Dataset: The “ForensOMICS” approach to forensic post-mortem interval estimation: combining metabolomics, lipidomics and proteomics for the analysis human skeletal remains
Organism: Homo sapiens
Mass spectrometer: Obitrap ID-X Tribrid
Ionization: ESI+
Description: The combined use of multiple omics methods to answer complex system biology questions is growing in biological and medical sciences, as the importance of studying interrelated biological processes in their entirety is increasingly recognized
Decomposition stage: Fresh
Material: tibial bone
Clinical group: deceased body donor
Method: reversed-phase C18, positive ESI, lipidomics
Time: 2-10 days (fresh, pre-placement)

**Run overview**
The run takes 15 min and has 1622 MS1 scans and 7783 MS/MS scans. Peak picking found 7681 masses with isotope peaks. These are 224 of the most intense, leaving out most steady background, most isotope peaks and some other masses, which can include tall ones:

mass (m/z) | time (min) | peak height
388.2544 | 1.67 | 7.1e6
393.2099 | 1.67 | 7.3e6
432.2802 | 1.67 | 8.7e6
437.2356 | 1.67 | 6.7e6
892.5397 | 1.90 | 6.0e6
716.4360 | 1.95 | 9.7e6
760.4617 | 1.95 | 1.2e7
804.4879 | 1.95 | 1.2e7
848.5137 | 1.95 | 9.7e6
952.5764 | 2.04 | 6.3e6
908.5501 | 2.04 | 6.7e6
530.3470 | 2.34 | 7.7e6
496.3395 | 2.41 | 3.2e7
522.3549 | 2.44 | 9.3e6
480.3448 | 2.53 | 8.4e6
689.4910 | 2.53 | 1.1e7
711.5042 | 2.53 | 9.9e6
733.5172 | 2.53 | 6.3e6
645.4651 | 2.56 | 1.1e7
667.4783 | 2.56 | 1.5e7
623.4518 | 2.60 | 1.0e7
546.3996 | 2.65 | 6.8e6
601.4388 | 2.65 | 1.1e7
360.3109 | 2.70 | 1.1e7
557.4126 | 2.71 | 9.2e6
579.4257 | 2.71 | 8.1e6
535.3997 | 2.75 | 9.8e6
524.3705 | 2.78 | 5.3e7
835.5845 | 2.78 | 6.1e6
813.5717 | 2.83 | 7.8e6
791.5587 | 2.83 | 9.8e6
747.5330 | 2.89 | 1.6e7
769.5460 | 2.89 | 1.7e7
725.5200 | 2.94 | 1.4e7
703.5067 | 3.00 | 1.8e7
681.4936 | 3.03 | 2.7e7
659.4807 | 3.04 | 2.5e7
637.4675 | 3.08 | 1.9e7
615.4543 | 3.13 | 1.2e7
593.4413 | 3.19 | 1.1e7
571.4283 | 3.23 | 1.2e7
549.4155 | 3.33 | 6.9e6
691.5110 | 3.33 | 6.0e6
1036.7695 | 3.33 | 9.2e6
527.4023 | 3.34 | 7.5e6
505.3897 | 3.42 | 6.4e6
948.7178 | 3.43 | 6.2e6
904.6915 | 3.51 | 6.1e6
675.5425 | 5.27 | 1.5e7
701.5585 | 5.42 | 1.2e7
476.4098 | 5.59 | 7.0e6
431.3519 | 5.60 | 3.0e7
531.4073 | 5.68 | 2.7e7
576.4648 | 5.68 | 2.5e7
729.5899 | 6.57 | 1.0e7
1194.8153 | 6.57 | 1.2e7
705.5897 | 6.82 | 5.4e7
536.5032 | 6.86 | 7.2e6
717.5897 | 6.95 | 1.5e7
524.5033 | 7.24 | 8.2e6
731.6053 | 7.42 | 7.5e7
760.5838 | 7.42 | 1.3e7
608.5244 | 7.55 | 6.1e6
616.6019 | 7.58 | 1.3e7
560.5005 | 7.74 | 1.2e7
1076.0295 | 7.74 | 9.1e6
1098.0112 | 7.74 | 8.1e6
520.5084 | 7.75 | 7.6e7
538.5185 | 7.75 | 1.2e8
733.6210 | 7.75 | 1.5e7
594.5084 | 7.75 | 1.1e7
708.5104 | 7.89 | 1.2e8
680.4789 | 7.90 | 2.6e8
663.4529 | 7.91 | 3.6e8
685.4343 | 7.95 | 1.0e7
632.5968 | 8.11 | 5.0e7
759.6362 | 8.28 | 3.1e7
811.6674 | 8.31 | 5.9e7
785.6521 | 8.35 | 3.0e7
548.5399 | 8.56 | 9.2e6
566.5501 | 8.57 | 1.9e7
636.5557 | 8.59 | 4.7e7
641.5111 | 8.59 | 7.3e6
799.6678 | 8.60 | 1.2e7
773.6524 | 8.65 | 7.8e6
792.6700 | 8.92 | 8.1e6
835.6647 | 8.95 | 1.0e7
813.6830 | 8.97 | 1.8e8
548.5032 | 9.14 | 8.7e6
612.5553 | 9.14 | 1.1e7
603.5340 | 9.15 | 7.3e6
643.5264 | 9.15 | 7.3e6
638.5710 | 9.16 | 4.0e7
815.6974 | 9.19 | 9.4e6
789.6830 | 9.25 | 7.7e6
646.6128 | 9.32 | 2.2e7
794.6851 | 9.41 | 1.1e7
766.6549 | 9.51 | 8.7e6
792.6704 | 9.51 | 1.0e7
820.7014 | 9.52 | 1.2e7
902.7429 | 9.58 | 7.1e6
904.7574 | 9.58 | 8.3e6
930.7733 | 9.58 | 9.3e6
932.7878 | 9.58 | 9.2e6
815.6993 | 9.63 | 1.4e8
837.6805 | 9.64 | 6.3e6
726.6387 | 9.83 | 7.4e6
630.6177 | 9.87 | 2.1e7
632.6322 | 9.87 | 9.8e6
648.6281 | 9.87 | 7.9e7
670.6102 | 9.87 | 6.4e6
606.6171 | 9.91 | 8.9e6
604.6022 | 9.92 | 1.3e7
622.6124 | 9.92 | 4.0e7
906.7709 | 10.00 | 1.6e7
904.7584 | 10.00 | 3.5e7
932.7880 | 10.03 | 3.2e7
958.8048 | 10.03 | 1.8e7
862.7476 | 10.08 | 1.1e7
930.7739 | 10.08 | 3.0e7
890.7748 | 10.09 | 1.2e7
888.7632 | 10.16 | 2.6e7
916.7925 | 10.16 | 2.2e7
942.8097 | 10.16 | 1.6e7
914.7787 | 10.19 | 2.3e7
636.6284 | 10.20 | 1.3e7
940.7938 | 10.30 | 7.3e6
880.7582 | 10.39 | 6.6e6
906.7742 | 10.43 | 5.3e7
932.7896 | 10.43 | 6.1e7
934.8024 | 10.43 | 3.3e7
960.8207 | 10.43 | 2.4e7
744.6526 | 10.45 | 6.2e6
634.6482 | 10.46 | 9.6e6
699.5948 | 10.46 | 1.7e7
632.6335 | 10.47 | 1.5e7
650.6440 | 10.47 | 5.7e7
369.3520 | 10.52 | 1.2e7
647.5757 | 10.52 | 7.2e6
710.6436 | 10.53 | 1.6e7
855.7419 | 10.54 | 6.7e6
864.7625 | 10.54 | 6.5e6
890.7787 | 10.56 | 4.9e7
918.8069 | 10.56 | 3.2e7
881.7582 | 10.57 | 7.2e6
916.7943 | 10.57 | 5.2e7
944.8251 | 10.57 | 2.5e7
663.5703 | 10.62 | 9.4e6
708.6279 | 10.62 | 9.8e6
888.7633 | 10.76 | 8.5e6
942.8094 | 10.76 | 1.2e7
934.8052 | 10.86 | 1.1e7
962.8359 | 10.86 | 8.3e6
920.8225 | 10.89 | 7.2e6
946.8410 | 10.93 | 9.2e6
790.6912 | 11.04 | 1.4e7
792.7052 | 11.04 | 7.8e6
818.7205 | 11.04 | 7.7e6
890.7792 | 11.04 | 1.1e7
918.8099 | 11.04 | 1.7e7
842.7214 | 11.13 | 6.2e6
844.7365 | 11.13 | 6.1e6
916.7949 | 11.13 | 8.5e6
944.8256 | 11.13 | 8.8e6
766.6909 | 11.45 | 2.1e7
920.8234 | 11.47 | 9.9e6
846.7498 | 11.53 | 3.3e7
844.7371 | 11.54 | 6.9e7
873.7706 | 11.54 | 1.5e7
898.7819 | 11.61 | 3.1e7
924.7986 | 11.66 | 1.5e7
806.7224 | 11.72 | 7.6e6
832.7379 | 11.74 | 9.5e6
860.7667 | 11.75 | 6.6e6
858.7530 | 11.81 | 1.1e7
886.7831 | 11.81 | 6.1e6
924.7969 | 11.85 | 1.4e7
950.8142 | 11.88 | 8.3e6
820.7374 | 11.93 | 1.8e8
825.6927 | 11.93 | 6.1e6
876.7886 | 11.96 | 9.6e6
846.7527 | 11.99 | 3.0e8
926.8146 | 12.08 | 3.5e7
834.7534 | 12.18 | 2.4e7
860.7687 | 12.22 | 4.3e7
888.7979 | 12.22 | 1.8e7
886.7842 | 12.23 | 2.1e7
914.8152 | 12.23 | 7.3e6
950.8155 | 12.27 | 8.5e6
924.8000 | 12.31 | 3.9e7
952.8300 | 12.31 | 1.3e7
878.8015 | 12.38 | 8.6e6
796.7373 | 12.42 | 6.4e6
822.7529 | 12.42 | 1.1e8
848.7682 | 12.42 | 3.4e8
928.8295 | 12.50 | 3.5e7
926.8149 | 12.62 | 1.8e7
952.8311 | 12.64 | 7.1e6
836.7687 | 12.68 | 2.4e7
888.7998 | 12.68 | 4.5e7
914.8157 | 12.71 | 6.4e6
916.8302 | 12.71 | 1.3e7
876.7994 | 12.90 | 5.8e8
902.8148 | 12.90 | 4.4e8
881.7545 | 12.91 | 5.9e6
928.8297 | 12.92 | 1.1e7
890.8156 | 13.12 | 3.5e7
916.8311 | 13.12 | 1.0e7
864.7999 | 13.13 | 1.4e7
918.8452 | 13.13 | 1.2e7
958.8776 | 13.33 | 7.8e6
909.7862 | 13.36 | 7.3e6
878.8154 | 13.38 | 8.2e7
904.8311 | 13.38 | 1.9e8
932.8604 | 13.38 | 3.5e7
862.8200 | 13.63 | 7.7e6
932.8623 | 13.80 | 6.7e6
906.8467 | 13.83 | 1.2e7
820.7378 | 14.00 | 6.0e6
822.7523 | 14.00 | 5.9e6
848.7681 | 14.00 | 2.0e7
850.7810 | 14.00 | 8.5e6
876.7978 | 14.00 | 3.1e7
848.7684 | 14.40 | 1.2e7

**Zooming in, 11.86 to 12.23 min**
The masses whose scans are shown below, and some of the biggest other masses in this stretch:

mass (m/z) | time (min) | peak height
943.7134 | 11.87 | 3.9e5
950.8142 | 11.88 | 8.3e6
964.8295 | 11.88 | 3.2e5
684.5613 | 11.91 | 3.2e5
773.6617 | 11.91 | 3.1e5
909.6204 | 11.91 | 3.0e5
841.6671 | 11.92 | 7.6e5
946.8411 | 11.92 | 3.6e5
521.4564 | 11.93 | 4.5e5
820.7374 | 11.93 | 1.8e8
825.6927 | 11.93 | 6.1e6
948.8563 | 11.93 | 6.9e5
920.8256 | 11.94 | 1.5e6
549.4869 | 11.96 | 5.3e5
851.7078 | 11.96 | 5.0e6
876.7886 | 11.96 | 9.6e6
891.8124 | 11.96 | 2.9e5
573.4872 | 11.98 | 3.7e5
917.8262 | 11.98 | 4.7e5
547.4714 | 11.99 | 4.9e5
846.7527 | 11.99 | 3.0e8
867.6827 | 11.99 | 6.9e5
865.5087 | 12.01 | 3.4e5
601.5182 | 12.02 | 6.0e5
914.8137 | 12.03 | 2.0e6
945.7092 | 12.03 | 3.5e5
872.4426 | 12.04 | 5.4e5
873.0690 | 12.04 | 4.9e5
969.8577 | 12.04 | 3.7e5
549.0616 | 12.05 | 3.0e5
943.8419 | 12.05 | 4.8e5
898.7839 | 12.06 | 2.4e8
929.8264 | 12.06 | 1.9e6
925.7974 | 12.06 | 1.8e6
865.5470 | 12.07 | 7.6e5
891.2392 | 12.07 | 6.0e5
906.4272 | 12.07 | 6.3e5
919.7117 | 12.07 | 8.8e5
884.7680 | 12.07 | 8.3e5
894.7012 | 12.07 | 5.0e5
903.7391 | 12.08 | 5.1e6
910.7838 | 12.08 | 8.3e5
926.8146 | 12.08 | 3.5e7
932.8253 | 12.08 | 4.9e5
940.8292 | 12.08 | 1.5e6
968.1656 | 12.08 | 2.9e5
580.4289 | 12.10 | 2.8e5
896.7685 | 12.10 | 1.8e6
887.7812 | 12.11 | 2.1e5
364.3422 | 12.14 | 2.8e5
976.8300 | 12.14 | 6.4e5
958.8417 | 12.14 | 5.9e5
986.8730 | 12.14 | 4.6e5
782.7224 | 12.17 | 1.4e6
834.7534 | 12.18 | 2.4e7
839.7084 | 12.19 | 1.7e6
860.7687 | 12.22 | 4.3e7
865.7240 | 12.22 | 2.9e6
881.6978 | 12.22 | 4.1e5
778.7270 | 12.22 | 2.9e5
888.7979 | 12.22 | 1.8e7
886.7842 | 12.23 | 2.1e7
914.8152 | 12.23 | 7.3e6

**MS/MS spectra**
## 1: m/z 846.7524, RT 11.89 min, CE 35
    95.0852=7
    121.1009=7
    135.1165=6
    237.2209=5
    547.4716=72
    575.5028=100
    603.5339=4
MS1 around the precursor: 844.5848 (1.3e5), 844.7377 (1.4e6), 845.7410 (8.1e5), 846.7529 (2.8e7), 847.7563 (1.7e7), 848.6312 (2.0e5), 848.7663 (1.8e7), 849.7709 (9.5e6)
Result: Fragment formulas: 575.5028 C37H67O4+, 547.4716 C35H63O4+, 95.0852 C7H11+. Lipid: TG 50:3 (C53H96O6, [M+NH4]+).

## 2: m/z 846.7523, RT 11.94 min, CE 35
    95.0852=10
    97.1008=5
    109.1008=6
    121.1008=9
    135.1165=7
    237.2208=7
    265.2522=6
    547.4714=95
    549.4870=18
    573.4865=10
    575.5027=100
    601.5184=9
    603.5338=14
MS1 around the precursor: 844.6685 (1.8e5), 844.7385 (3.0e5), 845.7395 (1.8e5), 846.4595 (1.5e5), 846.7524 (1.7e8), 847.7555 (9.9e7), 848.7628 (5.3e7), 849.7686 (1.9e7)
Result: Peaks explained: 575.5027 C37H67O4+, 547.4714 C35H63O4+. triacylglycerol; TG 50:3; C53H96O6; [M+NH4]+.

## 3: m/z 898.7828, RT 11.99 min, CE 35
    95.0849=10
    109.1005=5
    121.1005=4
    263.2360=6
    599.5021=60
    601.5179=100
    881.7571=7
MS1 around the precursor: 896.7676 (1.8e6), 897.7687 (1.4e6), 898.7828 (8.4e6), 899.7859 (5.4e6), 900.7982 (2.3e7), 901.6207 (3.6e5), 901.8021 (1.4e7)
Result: Peaks explained: 601.5179 C39H69O4+, 599.5021 C39H67O4+. [M+NH4]+ of TG 54:5, C57H100O6 (rule-based lipid annotation).

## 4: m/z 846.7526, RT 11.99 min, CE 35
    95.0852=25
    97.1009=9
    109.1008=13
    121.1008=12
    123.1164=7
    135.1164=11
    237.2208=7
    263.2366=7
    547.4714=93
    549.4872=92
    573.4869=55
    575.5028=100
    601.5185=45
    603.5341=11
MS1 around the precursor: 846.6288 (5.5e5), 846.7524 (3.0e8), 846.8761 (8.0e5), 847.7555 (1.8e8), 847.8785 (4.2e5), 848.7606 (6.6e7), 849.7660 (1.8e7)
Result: Assigned product ions: 575.5028 C37H67O4+, 549.4872 C35H65O4+, 547.4714 C35H63O4+. Level 3: TG 50:3 | C53H96O6 | [M+NH4]+.

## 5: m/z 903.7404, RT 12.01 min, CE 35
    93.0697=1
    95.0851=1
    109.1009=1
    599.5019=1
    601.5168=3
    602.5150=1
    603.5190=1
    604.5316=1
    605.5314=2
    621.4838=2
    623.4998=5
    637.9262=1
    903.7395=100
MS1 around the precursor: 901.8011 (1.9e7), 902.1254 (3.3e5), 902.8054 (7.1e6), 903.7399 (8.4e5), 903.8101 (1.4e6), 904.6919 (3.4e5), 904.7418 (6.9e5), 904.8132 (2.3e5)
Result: Appears at about the same time as scan 3, and together they fit one molecule, C57H100O6, as [M+NH4]+ there and [M+Na]+ here. That would make the ion C57H100NaO6+.

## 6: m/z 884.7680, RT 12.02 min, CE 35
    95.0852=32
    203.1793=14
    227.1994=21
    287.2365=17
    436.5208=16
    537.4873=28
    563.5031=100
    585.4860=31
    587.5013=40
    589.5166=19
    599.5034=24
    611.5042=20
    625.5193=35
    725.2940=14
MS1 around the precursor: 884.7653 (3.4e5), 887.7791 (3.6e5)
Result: Fragment formulas: 625.5193 C41H69O4+, 587.5013 C38H67O4+, 585.4860 C38H65O4+, 563.5031 C36H67O4+, 537.4873 C34H65O4+, 95.0852 C7H11+. Likely formula C56H98O6 ([M+NH4]+, ion C56H102NO6+). (p = 0.95) Likely class: Glycerolipids.

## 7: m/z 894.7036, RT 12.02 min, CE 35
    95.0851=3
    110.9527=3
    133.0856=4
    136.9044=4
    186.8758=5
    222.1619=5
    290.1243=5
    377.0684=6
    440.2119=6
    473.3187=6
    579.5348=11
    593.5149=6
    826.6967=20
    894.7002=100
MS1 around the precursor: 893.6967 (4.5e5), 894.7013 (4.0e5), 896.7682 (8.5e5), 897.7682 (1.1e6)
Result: Small ions: 95.0851 C7H11+.

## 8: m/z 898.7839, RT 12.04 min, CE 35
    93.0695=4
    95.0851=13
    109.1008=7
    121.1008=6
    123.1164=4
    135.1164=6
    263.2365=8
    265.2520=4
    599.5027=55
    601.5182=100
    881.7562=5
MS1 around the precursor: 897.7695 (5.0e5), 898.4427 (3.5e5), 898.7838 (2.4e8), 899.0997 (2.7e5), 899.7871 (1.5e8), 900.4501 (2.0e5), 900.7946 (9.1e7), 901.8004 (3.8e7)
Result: Peaks explained: 601.5182 C39H69O4+, 599.5027 C39H67O4+, 263.2365 C18H31O+, 95.0851 C7H11+. [M+NH4]+ of TG 54:5, C57H100O6 (rule-based lipid annotation).

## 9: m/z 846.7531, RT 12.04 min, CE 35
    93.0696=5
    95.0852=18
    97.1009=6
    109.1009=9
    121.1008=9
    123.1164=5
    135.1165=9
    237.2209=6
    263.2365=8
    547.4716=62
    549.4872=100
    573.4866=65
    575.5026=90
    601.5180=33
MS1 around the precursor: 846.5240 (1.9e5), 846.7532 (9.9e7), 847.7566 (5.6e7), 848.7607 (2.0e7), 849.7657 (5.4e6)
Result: triacylglycerol; TG 50:3; C53H96O6; [M+NH4]+.

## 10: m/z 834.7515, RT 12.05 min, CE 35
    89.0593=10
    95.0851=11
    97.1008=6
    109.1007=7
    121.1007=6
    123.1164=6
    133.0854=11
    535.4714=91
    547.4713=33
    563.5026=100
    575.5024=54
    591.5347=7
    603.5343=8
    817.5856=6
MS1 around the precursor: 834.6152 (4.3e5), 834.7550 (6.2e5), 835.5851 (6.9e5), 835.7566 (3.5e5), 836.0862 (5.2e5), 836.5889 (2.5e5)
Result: Peaks explained: 603.5343 C39H71O4+, 575.5024 C37H67O4+, 563.5026 C36H67O4+, 547.4713 C35H63O4+, 535.4714 C34H63O4+, 95.0851 C7H11+. Level 3: TG 49:2 | C52H96O6 | [M+NH4]+.

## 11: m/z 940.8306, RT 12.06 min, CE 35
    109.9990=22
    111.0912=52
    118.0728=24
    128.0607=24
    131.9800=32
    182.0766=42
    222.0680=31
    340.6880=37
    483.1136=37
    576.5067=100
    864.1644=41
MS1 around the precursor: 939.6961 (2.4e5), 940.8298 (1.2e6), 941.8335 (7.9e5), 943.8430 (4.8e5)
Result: Best ion formula, uncertain: C60H110NO6+.

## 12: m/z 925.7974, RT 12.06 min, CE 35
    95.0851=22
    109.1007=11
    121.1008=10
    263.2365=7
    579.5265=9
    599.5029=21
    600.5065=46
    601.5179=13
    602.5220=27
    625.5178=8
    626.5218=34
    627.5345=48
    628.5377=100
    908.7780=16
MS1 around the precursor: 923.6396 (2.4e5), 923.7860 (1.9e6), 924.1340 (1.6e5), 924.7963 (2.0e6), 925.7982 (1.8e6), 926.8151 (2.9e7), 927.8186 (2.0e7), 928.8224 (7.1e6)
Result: Small ions: 121.1008 C9H13+, 109.1007 C8H13+, 95.0851 C7H11+.

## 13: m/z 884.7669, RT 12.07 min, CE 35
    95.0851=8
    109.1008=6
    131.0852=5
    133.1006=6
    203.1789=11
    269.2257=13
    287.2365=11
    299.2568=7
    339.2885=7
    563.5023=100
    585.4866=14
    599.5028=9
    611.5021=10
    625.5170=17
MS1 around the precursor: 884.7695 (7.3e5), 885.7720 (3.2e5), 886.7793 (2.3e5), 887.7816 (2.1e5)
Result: Assigned product ions: 625.5170 C41H69O4+, 563.5023 C36H67O4+. Level 3: TG 53:5 | C56H98O6 | [M+NH4]+.

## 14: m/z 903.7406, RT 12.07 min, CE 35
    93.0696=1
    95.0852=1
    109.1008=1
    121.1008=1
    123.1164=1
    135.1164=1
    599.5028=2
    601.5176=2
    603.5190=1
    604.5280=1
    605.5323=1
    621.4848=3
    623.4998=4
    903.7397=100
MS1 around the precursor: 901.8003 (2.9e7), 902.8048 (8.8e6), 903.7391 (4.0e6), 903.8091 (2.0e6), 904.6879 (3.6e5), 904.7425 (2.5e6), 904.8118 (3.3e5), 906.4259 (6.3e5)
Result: Comes out with scan 3, and the two masses fit one molecule, C57H100O6, as [M+NH4]+ there and [M+Na]+ here. That would make the ion C57H100NaO6+.

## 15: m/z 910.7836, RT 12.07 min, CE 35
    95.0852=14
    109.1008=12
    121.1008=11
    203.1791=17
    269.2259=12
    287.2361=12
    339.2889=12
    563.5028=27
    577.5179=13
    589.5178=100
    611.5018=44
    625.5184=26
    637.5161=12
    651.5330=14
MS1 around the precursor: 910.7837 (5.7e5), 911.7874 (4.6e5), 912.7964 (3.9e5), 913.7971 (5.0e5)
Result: Assigned ions: 625.5184 C41H69O4+, 611.5018 C40H67O4+, 589.5178 C38H69O4+, 563.5028 C36H67O4+. Lipid: TG 55:6 (C58H100O6, [M+NH4]+).

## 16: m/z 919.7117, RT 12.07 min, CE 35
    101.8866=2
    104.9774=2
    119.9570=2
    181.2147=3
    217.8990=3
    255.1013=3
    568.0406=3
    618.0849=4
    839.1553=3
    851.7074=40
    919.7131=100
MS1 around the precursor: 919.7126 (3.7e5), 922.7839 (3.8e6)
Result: Elutes with scan 3, and together they fit one molecule, C57H100O6, as [M+NH4]+ there and [M+K]+ here. The ion is then C57H100KO6+.

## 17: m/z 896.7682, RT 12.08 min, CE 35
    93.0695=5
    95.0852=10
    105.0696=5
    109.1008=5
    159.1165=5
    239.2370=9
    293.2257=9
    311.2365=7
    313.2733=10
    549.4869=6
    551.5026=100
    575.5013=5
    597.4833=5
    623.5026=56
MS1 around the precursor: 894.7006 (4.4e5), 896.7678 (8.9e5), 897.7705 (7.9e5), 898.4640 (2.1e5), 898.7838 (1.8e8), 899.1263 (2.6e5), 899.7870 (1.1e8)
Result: Fragment formulas: 623.5026 C41H67O4+, 551.5026 C35H67O4+, 313.2733 C19H37O3+, 95.0852 C7H11+. [M+NH4]+ of TG 54:6, C57H98O6 (rule-based lipid annotation).

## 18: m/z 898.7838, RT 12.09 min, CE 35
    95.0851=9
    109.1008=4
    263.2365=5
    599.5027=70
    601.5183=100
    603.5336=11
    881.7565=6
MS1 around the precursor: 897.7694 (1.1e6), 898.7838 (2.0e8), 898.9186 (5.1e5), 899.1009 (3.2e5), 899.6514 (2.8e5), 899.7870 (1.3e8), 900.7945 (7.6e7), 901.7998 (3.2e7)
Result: Fragments: 601.5183 C39H69O4+, 599.5027 C39H67O4+. triacylglycerol; TG 54:5; C57H100O6; [M+NH4]+.

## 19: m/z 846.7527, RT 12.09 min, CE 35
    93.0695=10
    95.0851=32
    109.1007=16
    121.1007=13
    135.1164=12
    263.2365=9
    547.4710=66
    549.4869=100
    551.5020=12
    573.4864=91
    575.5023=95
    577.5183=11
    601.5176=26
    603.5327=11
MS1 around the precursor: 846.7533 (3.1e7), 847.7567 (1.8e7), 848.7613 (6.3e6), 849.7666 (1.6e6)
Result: Peaks explained: 575.5023 C37H67O4+, 573.4864 C37H65O4+, 549.4869 C35H65O4+, 547.4710 C35H63O4+. [M+NH4]+ of TG 50:3, C53H96O6 (rule-based lipid annotation).

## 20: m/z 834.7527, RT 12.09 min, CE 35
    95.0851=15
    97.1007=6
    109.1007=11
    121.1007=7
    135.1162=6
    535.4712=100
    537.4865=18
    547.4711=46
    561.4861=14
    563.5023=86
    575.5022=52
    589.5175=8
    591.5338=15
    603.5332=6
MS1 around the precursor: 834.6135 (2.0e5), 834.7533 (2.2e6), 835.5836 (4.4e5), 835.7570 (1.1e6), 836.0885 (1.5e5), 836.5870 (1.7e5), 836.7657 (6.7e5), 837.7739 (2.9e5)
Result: Fragments: 591.5338 C38H71O4+, 575.5022 C37H67O4+, 563.5023 C36H67O4+, 547.4711 C35H63O4+, 537.4865 C34H65O4+, 535.4712 C34H63O4+. [M+NH4]+ of TG 49:2, C52H96O6 (rule-based lipid annotation).

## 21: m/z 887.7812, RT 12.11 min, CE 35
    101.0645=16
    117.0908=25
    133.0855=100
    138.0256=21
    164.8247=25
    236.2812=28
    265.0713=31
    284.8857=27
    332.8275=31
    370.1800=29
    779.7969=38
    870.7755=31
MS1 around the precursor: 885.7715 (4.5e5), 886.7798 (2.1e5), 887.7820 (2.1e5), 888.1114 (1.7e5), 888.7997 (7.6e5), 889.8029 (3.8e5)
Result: Best ion formula, uncertain: C55H103N2O6+. This ion alone may not settle the call.

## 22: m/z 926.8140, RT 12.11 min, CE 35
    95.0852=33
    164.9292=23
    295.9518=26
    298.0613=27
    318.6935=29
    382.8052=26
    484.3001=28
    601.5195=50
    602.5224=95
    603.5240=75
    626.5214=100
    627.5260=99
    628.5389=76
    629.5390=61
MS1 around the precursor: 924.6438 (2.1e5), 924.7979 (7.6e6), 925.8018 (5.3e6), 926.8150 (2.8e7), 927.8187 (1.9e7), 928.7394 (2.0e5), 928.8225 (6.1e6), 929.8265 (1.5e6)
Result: Peaks explained: 601.5195 C39H69O4+, 95.0852 C7H11+. Ion formula C59H108NO6+; adduct and structure open.

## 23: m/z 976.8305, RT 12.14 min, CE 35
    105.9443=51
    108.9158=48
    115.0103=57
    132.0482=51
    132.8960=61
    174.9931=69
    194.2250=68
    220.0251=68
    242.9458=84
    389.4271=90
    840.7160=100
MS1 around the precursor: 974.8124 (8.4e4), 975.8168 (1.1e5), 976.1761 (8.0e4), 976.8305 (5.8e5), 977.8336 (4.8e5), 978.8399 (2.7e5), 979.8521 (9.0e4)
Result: Best ion formula, uncertain: C63H110NO6+. Much of the strong signal is not assigned to this ion.

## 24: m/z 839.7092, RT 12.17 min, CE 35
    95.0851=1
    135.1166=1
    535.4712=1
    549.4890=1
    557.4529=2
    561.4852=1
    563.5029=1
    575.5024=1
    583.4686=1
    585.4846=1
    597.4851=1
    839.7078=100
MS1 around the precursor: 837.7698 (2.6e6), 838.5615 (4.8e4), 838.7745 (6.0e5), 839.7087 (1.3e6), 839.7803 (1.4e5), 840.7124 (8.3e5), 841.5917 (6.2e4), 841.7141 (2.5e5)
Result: Appears at about the same time as scan 10, and the two masses fit one molecule, C52H96O6, as [M+NH4]+ there and [M+Na]+ here. The ion is then C52H96NaO6+.

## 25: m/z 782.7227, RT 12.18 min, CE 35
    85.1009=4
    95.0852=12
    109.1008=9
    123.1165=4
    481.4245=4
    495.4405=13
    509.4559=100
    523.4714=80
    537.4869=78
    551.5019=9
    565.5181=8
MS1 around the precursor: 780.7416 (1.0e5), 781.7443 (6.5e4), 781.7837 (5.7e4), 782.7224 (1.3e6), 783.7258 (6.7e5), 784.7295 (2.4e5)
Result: Fragments: 523.4714 C33H63O4+, 509.4559 C32H61O4+. Lipid: TG 45:0 (C48H92O6, [M+NH4]+).

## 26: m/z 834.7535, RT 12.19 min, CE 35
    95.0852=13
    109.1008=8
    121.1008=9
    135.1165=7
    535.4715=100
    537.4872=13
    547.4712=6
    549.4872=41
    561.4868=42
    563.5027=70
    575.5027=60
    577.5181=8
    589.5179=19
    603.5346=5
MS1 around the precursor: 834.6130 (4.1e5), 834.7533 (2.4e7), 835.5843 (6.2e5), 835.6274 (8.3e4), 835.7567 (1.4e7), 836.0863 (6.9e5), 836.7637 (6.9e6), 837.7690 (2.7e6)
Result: Level 3: TG 49:2 | C52H96O6 | [M+NH4]+. Sum composition; the individual chains are not resolved.

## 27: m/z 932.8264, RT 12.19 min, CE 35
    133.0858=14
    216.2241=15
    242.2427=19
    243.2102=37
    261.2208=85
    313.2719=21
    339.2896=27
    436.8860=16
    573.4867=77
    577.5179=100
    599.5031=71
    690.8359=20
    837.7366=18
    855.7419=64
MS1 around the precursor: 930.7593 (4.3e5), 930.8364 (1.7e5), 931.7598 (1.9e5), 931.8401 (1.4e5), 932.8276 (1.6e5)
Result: Best ion formula, uncertain: C58H110NO7+. This ion alone may not settle the call. (p = 0.54)

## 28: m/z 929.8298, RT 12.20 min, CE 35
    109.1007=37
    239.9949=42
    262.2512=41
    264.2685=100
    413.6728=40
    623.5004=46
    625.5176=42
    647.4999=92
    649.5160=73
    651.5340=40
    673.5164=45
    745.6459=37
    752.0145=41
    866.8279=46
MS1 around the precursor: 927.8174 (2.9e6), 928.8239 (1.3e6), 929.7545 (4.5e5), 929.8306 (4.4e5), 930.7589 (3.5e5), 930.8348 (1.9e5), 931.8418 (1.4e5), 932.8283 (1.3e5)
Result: Best ion formula, uncertain: C58H109N2O6+. This ion alone may not settle the call. The spectrum may be mixed.

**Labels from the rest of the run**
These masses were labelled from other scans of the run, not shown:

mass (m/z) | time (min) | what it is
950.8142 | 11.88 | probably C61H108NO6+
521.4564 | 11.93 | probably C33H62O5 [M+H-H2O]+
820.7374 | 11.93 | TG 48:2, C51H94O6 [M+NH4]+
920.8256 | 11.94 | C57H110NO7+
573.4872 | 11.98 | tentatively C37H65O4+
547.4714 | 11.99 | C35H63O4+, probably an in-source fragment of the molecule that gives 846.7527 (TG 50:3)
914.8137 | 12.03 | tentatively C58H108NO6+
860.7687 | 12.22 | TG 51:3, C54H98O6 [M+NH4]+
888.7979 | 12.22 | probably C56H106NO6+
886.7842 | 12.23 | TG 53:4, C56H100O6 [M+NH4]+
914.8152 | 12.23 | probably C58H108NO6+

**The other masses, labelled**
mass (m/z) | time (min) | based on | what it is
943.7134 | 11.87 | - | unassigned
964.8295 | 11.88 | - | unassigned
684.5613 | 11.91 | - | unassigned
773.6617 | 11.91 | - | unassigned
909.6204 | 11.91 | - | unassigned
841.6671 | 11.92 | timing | probably [M+K]+ of the molecule that gives 820.7374 (TG 48:2)
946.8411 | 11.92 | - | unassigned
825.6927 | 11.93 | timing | probably [M+Na]+ of the molecule that gives 820.7374 (TG 48:2)
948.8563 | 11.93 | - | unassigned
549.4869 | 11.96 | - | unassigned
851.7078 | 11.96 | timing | probably [M+Na]+ of the molecule that gives 846.7527 (TG 50:3)
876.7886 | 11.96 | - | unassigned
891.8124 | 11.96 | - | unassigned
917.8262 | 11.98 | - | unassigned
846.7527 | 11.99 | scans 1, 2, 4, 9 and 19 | TG 50:3, C53H96O6 [M+NH4]+
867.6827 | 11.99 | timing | probably [M+K]+ of the molecule that gives 846.7527 (TG 50:3)
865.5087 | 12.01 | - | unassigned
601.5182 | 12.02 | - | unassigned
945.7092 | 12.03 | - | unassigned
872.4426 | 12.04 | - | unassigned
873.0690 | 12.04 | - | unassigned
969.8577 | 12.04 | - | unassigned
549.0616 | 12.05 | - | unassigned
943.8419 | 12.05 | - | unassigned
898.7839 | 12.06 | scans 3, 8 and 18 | TG 54:5, C57H100O6 [M+NH4]+
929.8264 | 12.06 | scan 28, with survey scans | probably an isotope peak of 926.8146, and not the ion that its scan alone suggests
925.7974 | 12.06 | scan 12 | unassigned
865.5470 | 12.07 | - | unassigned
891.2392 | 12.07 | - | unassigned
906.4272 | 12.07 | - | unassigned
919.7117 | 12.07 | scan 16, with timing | probably [M+K]+ of the molecule that gives 898.7839 (TG 54:5)
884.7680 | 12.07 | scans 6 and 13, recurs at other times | TG 53:5, C56H98O6 [M+NH4]+ (perhaps background, or a peak's tail)
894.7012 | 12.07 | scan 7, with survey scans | probably an isotope peak of 893.6980
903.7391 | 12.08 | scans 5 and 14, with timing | probably [M+Na]+ of the molecule that gives 898.7839 (TG 54:5)
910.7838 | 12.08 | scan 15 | TG 55:6, C58H100O6 [M+NH4]+
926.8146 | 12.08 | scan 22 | probably C59H108NO6+
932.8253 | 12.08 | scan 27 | tentatively C58H110NO7+
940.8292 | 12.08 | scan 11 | tentatively C60H110NO6+
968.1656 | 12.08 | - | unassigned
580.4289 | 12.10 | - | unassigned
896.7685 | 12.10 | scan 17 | TG 54:6, C57H98O6 [M+NH4]+
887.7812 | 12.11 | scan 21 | tentatively C55H103N2O6+
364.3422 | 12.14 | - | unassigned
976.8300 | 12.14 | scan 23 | tentatively C63H110NO6+ (the spectrum may be mixed)
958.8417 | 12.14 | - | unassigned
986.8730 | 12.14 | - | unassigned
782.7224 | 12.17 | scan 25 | TG 45:0, C48H92O6 [M+NH4]+
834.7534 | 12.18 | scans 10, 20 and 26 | TG 49:2, C52H96O6 [M+NH4]+
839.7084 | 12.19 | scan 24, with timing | probably [M+Na]+ of the molecule that gives 834.7534 (TG 49:2)
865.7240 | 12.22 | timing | probably [M+Na]+ of the molecule that gives 860.7687 (TG 51:3)
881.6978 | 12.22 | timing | probably [M+K]+ of the molecule that gives 860.7687 (TG 51:3)
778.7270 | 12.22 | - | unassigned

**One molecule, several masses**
- At 11.93 min, 3 masses probably come from one molecule, TG 48:2 (C51H94O6): 820.7374 [M+NH4]+, 825.6927 [M+Na]+ and 841.6671 [M+K]+.
- At 11.99 min, 4 masses probably come from one molecule, TG 50:3 (C53H96O6): 846.7527 [M+NH4]+, 851.7078 [M+Na]+, 867.6827 [M+K]+ and 547.4714 fragment.
- At 12.06 min, 3 masses probably come from one molecule, TG 54:5 (C57H100O6): 898.7839 [M+NH4]+, 903.7391 [M+Na]+ and 919.7117 [M+K]+.
- At 12.18 min, 2 masses probably come from one molecule, TG 49:2 (C52H96O6): 834.7534 [M+NH4]+ and 839.7084 [M+Na]+.
- At 12.22 min, 3 masses probably come from one molecule, TG 51:3 (C54H98O6): 860.7687 [M+NH4]+, 865.7240 [M+Na]+ and 881.6978 [M+K]+.